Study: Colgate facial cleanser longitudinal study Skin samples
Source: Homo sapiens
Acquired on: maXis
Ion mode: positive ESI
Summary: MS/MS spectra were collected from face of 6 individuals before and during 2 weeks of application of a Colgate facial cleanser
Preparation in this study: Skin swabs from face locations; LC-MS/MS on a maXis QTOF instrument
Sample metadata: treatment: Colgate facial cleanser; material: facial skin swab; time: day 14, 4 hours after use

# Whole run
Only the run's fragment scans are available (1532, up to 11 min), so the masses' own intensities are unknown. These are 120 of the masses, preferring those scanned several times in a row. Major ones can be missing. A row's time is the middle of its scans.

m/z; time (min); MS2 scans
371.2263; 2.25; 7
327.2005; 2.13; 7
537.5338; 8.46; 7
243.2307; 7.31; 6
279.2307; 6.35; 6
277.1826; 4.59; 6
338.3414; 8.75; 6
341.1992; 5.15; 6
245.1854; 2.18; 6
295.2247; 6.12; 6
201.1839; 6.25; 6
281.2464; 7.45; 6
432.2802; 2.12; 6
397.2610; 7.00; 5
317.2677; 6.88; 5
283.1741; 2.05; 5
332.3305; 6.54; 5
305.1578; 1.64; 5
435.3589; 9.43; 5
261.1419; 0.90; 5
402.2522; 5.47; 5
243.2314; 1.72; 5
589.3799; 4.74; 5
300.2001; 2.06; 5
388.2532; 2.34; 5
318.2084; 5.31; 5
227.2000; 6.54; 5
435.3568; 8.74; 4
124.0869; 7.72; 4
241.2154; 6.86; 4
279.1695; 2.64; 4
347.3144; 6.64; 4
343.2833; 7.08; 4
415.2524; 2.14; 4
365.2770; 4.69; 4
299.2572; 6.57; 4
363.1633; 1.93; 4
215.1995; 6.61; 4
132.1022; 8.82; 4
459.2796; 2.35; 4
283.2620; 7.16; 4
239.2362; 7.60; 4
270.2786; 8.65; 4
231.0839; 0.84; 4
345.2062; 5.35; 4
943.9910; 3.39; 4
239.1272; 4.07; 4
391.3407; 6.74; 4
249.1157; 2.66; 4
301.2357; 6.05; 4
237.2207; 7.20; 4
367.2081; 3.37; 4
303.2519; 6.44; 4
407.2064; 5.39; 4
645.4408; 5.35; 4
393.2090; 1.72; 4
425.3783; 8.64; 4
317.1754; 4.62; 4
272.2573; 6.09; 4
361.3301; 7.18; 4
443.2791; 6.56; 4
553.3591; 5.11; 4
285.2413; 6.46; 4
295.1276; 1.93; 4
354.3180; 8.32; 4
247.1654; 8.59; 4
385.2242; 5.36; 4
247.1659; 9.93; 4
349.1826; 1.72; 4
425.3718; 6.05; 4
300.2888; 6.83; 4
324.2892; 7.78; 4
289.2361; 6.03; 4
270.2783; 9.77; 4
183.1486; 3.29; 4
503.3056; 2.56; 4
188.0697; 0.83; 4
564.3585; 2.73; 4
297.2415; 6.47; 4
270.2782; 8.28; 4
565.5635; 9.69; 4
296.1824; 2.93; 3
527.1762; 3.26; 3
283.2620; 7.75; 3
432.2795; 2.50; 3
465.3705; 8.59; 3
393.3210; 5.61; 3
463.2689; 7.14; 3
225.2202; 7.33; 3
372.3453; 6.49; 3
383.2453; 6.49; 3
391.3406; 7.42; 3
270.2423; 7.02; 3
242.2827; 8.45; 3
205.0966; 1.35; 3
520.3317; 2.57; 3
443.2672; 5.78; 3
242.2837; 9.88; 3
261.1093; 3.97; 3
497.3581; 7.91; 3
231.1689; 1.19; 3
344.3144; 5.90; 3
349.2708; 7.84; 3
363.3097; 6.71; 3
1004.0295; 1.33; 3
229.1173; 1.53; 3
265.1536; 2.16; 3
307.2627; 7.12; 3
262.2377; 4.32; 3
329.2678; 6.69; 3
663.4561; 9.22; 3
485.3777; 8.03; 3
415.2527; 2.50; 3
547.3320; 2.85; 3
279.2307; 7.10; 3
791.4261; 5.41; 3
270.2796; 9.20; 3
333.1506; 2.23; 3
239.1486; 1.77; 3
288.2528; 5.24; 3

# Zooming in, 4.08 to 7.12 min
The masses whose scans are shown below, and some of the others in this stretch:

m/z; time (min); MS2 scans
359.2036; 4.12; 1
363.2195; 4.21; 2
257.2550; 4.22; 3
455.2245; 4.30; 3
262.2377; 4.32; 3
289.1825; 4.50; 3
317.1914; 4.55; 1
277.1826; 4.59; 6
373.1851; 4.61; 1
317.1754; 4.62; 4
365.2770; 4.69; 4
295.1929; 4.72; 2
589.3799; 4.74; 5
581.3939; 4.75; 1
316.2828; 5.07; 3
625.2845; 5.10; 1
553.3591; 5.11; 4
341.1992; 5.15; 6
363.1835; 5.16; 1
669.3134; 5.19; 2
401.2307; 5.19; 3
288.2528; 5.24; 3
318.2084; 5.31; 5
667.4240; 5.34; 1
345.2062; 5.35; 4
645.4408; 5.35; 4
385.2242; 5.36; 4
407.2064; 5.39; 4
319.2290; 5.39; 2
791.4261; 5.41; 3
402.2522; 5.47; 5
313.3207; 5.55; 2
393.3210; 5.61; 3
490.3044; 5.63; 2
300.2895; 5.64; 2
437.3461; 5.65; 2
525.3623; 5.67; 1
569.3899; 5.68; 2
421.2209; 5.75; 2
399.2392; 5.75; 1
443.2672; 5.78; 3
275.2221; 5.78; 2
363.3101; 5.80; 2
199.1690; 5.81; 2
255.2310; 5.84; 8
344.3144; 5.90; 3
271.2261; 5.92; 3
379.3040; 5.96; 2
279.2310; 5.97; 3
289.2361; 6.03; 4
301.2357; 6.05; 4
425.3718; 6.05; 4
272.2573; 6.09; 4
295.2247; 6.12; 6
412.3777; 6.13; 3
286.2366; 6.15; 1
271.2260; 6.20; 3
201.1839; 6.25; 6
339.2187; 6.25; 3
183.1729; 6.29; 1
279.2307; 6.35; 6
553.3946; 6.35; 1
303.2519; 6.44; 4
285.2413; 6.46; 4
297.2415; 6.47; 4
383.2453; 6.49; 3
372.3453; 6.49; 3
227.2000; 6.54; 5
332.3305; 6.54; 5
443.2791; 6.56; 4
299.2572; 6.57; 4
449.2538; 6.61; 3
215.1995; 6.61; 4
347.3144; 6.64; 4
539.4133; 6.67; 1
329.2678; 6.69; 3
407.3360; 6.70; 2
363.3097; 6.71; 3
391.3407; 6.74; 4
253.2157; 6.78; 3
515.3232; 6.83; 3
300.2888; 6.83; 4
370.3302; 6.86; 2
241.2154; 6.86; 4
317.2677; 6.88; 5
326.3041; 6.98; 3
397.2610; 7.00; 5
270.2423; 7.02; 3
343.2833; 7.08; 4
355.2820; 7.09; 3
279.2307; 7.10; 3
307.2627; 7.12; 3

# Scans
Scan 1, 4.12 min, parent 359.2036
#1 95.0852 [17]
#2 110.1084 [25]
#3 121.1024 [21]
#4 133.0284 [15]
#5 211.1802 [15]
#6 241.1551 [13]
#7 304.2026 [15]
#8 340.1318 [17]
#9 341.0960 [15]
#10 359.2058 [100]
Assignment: By mass alone: 121.1024 C9H13+, 95.0852 C7H11+.

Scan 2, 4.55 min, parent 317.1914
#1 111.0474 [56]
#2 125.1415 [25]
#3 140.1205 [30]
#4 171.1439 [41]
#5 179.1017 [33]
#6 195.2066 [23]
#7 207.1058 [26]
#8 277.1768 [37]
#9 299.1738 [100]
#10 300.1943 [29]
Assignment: Unknown.

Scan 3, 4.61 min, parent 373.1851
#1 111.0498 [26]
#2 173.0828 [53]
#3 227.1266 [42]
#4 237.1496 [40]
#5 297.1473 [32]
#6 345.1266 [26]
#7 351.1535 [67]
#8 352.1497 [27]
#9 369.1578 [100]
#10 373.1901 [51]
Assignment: Neutral losses: C6H10O4 to 227.1266.

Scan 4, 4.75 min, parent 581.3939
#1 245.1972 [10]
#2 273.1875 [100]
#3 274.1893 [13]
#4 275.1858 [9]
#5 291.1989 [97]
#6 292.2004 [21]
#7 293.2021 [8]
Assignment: Tentative composition C30H61O6S2+.
Annotated peaks:
- 273.1875 C15H29O2S+
- 291.1989 C15H31O3S+

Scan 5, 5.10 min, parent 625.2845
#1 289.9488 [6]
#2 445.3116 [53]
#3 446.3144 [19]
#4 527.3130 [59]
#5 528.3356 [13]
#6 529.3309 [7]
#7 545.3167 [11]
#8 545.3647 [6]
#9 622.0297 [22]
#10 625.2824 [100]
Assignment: Neutral losses: HPO3 to 545.3167.

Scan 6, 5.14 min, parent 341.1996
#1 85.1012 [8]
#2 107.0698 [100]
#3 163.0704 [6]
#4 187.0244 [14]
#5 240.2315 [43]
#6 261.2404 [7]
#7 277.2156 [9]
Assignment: Tentatively 2-(2-undecoxyethoxy)ethyl hydrogen sulfate, CCCCCCCCCCCOCCOCCOS(=O)(=O)O or a related isomer (C15H32O6S, [M+H]+). Class: Organic sulfuric acids and derivatives.
Annotated peaks:
- 85.1012 C6H13+
- 107.0698 C4H11O3+
- 261.2404 C15H33O3+

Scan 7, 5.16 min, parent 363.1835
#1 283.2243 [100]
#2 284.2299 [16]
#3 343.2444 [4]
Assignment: Elutes with scan 6, and the two masses fit one molecule, C15H32O6S, as [M+H]+ there and [M+Na]+ here. So this ion is probably C15H32NaO6S+.
Annotated peaks:
- 283.2243 C15H32NaO3+
Possible structures for C15H32O6S [M+Na]+ (probability):
- 2-(2-undecoxyethoxy)ethyl hydrogen sulfate, CCCCCCCCCCCOCCOCCOS(=O)(=O)O (0.25)
- (3-dodecoxy-2-hydroxypropyl) hydrogen sulfate, CCCCCCCCCCCCOCC(O)COS(=O)(=O)O (0.12)
- (2-dodecoxy-3-hydroxypropyl) hydrogen sulfate, CCCCCCCCCCCCOC(CO)COS(=O)(=O)O (0.04)
- 2,3-dihydroxypentadecyl hydrogen sulfate, CCCCCCCCCCCCC(O)C(O)COS(=O)(=O)O (0.03)
- none of these (0.56)

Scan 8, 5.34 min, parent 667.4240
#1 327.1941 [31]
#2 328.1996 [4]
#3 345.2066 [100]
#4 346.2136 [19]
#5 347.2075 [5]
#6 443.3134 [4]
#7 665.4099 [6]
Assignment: The ion is C32H68NaO8S2+. Another ion of the same compound would help confirm this.
Annotated peaks:
- 443.3134 C23H48NaO4S+

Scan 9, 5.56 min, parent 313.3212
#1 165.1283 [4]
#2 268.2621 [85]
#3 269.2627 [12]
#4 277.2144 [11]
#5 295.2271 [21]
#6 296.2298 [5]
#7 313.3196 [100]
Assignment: C19H41N2O+; most likely C19H40N2O as [M+H]+. No structure assigned. A better scan would help confirm this.
Annotated peaks:
- 165.1283 C11H17O+
- 268.2621 C17H34NO+
- 313.3196 precursor
Possible structures for C19H40N2O [M+H]+ (probability):
- N-[3-(dimethylamino)propyl]tetradecanamide, CCCCCCCCCCCCCC(=O)NCCCN(C)C (0.11)
- none of these (0.89)

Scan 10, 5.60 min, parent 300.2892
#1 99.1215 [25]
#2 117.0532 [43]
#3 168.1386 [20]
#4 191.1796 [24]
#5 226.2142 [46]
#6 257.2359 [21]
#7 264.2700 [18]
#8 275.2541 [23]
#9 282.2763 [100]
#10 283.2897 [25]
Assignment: Neutral losses: 2 H2O to 264.2700.

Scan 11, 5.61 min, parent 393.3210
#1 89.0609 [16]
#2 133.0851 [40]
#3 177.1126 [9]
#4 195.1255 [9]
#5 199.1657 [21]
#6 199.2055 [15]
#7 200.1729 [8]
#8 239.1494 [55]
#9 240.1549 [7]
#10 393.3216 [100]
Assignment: C21H45O6+; most likely C21H44O6 as [M+H]+. No structure assigned. A better scan would help confirm this.
Annotated peaks:
- 199.2055 C13H27O+
- 239.1494 C10H23O6+
- 393.3216 precursor
Possible structures for C21H44O6 [M+H]+ (probability):
- 2-[2-[2-[2-(2-undecoxyethoxy)ethoxy]ethoxy]ethoxy]ethanol, CCCCCCCCCCCOCCOCCOCCOCCOCCO (0.31)
- CCCCCCCC(C)CCOCCOCCOCCOCCOCCO (0.07)
- CCCCCCC(C)CCCOCCOCCOCCOCCOCCO (0.04)
- CCCC(C)CCCCCCOCCOCCOCCOCCOCCO (0.04)
- none of these (0.54)

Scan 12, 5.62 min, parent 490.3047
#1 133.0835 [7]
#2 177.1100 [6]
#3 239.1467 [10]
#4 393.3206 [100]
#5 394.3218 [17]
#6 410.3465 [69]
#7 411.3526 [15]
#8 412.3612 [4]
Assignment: C21H48NO9S+; most likely C21H44O9S as [M+NH4]+. No structure assigned.
Annotated peaks:
- 393.3206 C21H45O6+
Possible structures for C21H44O9S [M+NH4]+ (probability):
- CCCCCCCCCCCOCCOCCOCCOCCOCCOS(=O)(=O)O (in silico) (0.17)
- none of these (0.83)

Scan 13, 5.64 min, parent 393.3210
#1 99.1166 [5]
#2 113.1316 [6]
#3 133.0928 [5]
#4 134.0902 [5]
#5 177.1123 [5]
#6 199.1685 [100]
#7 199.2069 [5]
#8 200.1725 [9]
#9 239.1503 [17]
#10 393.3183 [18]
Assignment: C21H45O6+; most likely C21H44O6 as [M+H]+. No structure assigned. A better scan would help confirm this.
Annotated peaks:
- 99.1166 C7H15+
- 113.1316 C8H17+
- 199.1685 C12H23O2+
- 199.2069 C13H27O+
- 239.1503 C10H23O6+
- 393.3183 precursor
Possible structures for C21H44O6 [M+H]+ (probability):
- 2-[2-[2-[2-(2-undecoxyethoxy)ethoxy]ethoxy]ethoxy]ethanol, CCCCCCCCCCCOCCOCCOCCOCCOCCO (0.31)
- CCCCCCCC(C)CCOCCOCCOCCOCCOCCO (0.07)
- CCCCCCC(C)CCCOCCOCCOCCOCCOCCO (0.04)
- CCCC(C)CCCCCCOCCOCCOCCOCCOCCO (0.04)
- none of these (0.54)

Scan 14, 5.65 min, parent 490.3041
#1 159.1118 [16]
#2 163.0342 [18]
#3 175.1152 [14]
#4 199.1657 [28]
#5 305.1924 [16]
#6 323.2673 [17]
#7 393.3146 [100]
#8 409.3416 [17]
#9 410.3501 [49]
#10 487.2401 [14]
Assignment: The ion is C21H48NO9S+. A better scan would help confirm this.

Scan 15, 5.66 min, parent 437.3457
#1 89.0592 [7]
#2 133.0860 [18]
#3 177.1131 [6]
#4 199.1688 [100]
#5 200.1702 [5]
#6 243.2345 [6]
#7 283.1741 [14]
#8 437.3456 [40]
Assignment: C23H49O7+; most likely C23H48O7 as [M+H]+. No structure assigned. Class: Organooxygen compounds.
Annotated peaks:
- 89.0592 C4H9O2+
- 133.0860 C6H13O3+
- 177.1131 C8H17O4+
- 199.1688 C12H23O2+
- 283.1741 C12H27O7+
- 437.3456 precursor
Possible structures for C23H48O7 [M+H]+ (probability):
- CCCCCCCCCCCOCCOCCOCCOCCOCCOCCO (0.35)
- none of these (0.65)

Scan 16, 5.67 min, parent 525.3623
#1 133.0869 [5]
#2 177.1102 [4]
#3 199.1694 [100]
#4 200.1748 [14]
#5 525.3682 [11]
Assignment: The ion is C26H53O10+. Class: Fatty Acyls.
Annotated peaks:
- 133.0869 C6H13O3+
- 199.1694 C12H23O2+
- 525.3682 precursor

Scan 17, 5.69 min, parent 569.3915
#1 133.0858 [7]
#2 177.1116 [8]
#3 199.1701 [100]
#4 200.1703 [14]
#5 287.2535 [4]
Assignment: [M+H]+ of C28H56O11; best candidate, uncertain: CCCCCCCCCC(=O)OCCOCCOCCOCCOCCOCCOCCOCCOCCO. A better scan would help confirm this.
Annotated peaks:
- 133.0858 C6H13O3+
- 177.1116 C8H17O4+
- 199.1701 C12H23O2+
Possible structures for C28H56O11 [M+H]+ (probability):
- CCCCCCCCCC(=O)OCCOCCOCCOCCOCCOCCOCCOCCOCCO (0.62)
- none of these (0.38)

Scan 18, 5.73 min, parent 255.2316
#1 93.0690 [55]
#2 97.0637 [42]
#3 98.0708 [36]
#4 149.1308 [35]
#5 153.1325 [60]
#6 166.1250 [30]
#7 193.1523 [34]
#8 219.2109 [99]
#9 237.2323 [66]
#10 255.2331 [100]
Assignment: C16H31O2+; most likely C16H30O2 as [M+H]+. No structure assigned. Some main peaks are unassigned, so the spectrum may be mixed.

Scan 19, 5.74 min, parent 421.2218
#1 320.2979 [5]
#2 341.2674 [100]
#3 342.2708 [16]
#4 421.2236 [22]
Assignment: C18H38NaO7S+; most likely C18H38O7S as [M+Na]+. No structure assigned. Class: Organic sulfuric acids and derivatives.
Annotated peaks:
- 341.2674 C18H38NaO4+
- 421.2236 precursor
Possible structures for C18H38O7S [M+Na]+ (probability):
- 2-[2-(2-dodecoxyethoxy)ethoxy]ethyl hydrogen sulfate, CCCCCCCCCCCCOCCOCCOCCOS(=O)(=O)O (0.46)
- none of these (0.54)

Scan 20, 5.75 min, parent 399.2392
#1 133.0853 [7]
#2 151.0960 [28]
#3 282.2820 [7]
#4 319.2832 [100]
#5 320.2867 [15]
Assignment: Appears at about the same time as scan 19, and the two masses fit one molecule, C18H38O7S, as [M+Na]+ there and [M+H]+ here. Tentatively 2-[2-(2-dodecoxyethoxy)ethoxy]ethyl hydrogen sulfate, CCCCCCCCCCCCOCCOCCOCCOS(=O)(=O)O or a related isomer (C18H38O7S, [M+H]+).
Annotated peaks:
- 133.0853 C6H13O3+
- 151.0960 C6H15O4+
- 319.2832 C18H39O4+

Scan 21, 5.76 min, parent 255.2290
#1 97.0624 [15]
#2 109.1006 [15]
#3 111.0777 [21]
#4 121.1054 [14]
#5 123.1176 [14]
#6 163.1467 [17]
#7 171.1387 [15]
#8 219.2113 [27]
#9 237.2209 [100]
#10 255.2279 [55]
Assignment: No annotation.

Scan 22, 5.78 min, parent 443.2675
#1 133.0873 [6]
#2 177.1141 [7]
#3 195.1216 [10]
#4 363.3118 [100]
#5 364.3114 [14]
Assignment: Tentatively CCCCCCCCCCCCOCCOCCOCCOCCOS(=O)(=O)O or a related isomer (C20H42O8S, [M+H]+). A better scan would help confirm this.
Annotated peaks:
- 363.3118 C20H43O5+

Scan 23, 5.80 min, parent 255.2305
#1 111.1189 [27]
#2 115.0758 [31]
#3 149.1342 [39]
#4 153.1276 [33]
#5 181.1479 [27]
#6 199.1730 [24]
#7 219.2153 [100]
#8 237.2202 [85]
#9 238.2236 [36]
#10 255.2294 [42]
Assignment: C16H31O2+; most likely C16H30O2 as [M+H]+. No structure assigned. Some main peaks are unassigned, so the spectrum may be mixed.

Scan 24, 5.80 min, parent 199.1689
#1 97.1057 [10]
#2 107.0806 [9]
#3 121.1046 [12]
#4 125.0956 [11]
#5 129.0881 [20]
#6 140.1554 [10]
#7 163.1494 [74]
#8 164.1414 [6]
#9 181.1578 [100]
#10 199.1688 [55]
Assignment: [M+H]+ of C12H22O2; best candidate, uncertain: 5-Dodecanolide, CCCCCCCC1CCCC(=O)O1. A better scan would help confirm this.
Annotated peaks:
- 125.0956 C8H13O+
- 181.1578 C12H21O+
- 199.1688 precursor
Possible structures for C12H22O2 [M+H]+ (probability):
- 5-Dodecanolide, CCCCCCCC1CCCC(=O)O1 (0.56)
- 7-Hexyloxepan-2-one, CCCCCCC1CCCCC(=O)O1 (0.08)
- 8-pentyloxocan-2-one, CCCCCC1CCCCCC(=O)O1 (0.05)
- gamma-Dodecalactone, CCCCCCCCC1CCC(=O)O1 (0.04)
- 5,5-dibutyloxolan-2-one, CCCCC1(CCCC)CCC(=O)O1 (0.03)
- none of these (0.24)

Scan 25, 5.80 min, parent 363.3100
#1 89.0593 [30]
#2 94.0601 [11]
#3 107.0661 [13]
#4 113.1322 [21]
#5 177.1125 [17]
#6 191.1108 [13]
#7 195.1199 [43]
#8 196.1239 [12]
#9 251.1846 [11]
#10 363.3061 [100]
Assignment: By mass alone: 113.1322 C8H17+, 89.0593 C4H9O2+. Commonly read as 89.0593 (polyethylene glycol unit), though other structures fit.

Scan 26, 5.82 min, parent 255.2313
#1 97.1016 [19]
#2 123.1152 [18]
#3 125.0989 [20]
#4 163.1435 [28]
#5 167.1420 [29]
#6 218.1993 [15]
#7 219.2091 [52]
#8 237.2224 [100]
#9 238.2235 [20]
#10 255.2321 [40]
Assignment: C16H31O2+; most likely C16H30O2 as [M+H]+. No structure assigned. Class: Lactones.
Annotated peaks:
- 97.1016 C7H13+
- 167.1420 C11H19O+
- 219.2091 C16H27+
- 237.2224 C16H29O+
- 255.2321 precursor

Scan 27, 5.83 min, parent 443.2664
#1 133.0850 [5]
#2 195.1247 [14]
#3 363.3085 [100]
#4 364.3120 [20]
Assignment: Tentatively CCCCCCCCCCCCOCCOCCOCCOCCOS(=O)(=O)O or a related isomer (C20H42O8S, [M+H]+). A better scan would help confirm this.
Annotated peaks:
- 133.0850 C6H13O3+
- 363.3085 C20H43O5+

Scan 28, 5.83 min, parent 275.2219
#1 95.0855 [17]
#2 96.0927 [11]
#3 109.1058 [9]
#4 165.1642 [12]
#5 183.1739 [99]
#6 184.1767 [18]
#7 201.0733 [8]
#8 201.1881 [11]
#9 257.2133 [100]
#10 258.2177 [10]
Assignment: The ion is C15H31O4+.

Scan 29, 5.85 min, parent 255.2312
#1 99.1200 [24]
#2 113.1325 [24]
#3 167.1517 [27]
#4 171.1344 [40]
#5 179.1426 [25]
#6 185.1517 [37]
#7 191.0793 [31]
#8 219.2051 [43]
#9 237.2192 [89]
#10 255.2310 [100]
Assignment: C16H31O2+; most likely C16H30O2 as [M+H]+. No structure assigned. Some main peaks are unassigned, so the spectrum may be mixed.

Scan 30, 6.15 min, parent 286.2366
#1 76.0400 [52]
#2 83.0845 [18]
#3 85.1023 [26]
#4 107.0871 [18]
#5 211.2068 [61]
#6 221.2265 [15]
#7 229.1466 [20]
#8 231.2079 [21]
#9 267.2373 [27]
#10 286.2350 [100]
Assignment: Gly-C14:0, CCCCCCCCCCCCCC(=O)NCC(=O)O or a close isomer (C16H31NO3, [M+H]+). Class: Carboxylic acids and derivatives.
Annotated peaks:
- 76.0400 C2H6NO2+
- 83.0845 C6H11+
- 85.1023 C6H13+
- 211.2068 C14H27O+
- 286.2350 precursor
Possible structures for C16H31NO3 [M+H]+ (probability):
- Gly-C14:0, CCCCCCCCCCCCCC(=O)NCC(=O)O (0.43)
- none of these (0.57)

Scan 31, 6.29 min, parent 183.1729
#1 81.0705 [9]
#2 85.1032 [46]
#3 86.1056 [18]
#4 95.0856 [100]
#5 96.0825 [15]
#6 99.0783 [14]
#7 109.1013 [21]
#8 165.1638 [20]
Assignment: The ion is C12H23O+.
Annotated peaks:
- 81.0705 C6H9+
- 95.0856 C7H11+
- 109.1013 C8H13+
- 165.1638 C12H21+

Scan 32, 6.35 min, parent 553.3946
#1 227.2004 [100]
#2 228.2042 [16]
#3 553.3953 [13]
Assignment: The ion is C28H57O10+.
Annotated peaks:
- 227.2004 C14H27O2+
- 553.3953 precursor

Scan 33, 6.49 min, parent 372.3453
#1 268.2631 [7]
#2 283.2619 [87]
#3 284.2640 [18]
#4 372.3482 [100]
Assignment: The ion is C22H46NO3+.
Annotated peaks:
- 268.2631 C17H34NO+
- 283.2619 C18H35O2+
- 372.3482 precursor

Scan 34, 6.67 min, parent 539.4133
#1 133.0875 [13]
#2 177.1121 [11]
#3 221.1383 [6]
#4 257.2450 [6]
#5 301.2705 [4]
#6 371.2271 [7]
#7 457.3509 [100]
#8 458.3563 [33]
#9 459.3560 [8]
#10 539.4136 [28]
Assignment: C28H59O9+; most likely C28H58O9 as [M+H]+. No structure assigned. Class: Organooxygen compounds.
Annotated peaks:
- 177.1121 C8H17O4+
- 221.1383 C10H21O5+
- 371.2271 C16H35O9+
- 457.3509 C26H49O6+
- 539.4136 precursor
Possible structures for C28H58O9 [M+H]+ (probability):
- Octaethylene glycol monododecyl ether, CCCCCCCCCCCCOCCOCCOCCOCCOCCOCCOCCOCCO (0.34)
- none of these (0.66)

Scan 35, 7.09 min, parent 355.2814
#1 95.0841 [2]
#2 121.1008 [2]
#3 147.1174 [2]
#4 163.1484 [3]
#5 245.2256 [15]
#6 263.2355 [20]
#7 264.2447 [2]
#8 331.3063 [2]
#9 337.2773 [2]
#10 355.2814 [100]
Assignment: The ion is C21H39O4+.
Annotated peaks:
- 121.1008 C9H13+
- 147.1174 C11H15+
- 163.1484 C12H19+
- 245.2256 C18H29+
- 263.2355 C18H31O+
- 355.2814 precursor

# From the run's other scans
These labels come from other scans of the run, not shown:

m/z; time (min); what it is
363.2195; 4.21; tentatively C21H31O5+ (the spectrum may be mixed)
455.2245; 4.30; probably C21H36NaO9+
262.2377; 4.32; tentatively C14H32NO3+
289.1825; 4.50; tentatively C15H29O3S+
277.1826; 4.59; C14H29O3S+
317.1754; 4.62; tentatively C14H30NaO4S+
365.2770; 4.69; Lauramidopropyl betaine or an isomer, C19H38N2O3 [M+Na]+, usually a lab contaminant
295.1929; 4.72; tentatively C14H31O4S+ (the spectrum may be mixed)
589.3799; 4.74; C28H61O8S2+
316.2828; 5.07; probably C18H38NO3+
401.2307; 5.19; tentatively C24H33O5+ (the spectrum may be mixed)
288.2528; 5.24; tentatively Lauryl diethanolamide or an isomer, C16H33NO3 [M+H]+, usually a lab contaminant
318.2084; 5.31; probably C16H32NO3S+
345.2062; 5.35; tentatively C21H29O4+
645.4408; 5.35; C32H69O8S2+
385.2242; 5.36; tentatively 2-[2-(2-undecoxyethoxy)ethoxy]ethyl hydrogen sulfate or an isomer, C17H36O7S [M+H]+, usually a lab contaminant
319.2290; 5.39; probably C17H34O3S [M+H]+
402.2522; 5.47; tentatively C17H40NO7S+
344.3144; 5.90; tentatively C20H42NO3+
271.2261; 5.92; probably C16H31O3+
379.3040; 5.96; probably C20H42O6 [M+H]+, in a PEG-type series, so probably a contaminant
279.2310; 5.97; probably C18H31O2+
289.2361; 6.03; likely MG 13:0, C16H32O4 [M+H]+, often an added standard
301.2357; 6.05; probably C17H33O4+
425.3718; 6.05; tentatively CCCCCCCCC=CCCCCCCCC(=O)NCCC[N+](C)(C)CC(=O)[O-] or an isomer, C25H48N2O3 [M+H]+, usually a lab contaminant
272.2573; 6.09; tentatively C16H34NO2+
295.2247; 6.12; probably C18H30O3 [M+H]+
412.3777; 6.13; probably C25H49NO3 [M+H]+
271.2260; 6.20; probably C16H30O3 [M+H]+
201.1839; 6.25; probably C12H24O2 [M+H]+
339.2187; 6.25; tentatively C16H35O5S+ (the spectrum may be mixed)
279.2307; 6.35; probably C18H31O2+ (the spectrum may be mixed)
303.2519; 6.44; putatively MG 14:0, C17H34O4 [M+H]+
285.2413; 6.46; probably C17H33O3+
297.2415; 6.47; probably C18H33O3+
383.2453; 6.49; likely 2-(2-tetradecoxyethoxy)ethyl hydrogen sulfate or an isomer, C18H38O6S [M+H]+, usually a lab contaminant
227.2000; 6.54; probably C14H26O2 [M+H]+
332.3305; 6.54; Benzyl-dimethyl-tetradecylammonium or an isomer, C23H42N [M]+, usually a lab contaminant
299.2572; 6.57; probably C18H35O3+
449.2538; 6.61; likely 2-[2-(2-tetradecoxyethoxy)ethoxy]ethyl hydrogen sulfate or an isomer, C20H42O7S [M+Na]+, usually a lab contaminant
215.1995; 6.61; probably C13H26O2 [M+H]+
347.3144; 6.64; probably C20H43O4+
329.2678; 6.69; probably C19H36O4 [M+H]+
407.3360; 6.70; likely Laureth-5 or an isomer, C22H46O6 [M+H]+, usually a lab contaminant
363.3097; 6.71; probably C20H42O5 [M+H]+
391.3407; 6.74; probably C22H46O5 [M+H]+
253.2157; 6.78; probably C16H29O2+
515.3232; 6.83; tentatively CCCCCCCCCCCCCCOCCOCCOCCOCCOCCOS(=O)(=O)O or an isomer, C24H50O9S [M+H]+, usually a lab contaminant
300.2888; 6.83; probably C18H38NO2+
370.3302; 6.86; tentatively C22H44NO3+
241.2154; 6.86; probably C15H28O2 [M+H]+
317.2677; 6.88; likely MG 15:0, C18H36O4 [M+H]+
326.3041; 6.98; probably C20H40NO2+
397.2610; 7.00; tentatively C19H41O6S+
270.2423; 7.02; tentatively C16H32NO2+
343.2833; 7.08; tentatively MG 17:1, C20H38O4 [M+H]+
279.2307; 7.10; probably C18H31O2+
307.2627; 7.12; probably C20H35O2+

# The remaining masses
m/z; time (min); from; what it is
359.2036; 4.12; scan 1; not assigned
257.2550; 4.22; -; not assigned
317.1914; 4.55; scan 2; not assigned
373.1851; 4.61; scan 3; not assigned
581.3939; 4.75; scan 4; tentatively C30H61O6S2+
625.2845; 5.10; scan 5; not assigned
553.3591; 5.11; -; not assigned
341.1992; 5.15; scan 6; tentatively 2-(2-undecoxyethoxy)ethyl hydrogen sulfate or an isomer, C15H32O6S [M+H]+, usually a lab contaminant
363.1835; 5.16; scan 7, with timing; probably [M+Na]+ of the molecule that gives 341.1992 (tentatively 2-(2-undecoxyethoxy)ethyl hydrogen sulfate or an isomer), usually a lab contaminant
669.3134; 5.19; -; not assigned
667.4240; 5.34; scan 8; probably C32H68NaO8S2+
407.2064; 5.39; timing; probably [M+Na]+ of the molecule that gives 385.2242 (C17H36O7S), usually a lab contaminant
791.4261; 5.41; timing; probably [2M+Na]+ of the molecule that gives 385.2242 (C17H36O7S), usually a lab contaminant
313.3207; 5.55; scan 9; probably C19H40N2O [M+H]+
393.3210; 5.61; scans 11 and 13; probably C21H44O6 [M+H]+
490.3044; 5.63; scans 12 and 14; probably C21H44O9S [M+NH4]+
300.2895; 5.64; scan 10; not assigned
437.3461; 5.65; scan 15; probably C23H48O7 [M+H]+
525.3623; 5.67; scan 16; C26H53O10+
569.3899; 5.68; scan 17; tentatively CCCCCCCCCC(=O)OCCOCCOCCOCCOCCOCCOCCOCCOCCO, C28H56O11 [M+H]+, usually a lab contaminant
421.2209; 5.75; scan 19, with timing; probably [M+Na]+ of the molecule that gives 399.2392 (C18H38O7S), usually a lab contaminant
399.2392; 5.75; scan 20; tentatively 2-[2-(2-dodecoxyethoxy)ethoxy]ethyl hydrogen sulfate or an isomer, C18H38O7S [M+H]+, usually a lab contaminant
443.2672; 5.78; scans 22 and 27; tentatively CCCCCCCCCCCCOCCOCCOCCOCCOS(=O)(=O)O or an isomer, C20H42O8S [M+H]+, usually a lab contaminant
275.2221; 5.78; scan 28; probably C15H31O4+
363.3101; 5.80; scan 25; not assigned
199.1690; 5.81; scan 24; tentatively 5-Dodecanolide, C12H22O2 [M+H]+
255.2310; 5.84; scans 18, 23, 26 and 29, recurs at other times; probably C16H30O2 [M+H]+ (the spectrum may be mixed) (perhaps background, or a peak's tail)
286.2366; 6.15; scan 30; Gly-C14:0 or an isomer, C16H31NO3 [M+H]+
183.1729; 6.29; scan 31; C12H23O+
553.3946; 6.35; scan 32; C28H57O10+
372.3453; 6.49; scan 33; C22H46NO3+
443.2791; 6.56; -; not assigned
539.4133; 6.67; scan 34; probably C28H58O9 [M+H]+
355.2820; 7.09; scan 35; C21H39O4+

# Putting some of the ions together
- At 5.15 min, 2 masses probably come from one molecule, tentatively 2-(2-undecoxyethoxy)ethyl hydrogen sulfate or an isomer (C15H32O6S), usually a lab contaminant: 341.1992 [M+H]+ and 363.1835 [M+Na]+.
- At 5.36 min, 3 masses probably come from one molecule, tentatively 2-[2-(2-undecoxyethoxy)ethoxy]ethyl hydrogen sulfate or an isomer (C17H36O7S), usually a lab contaminant: 385.2242 [M+H]+, 407.2064 [M+Na]+ and 791.4261 [2M+Na]+.
- At 5.75 min, 2 masses probably come from one molecule, tentatively 2-[2-(2-dodecoxyethoxy)ethoxy]ethyl hydrogen sulfate or an isomer (C18H38O7S), usually a lab contaminant: 399.2392 [M+H]+ and 421.2209 [M+Na]+.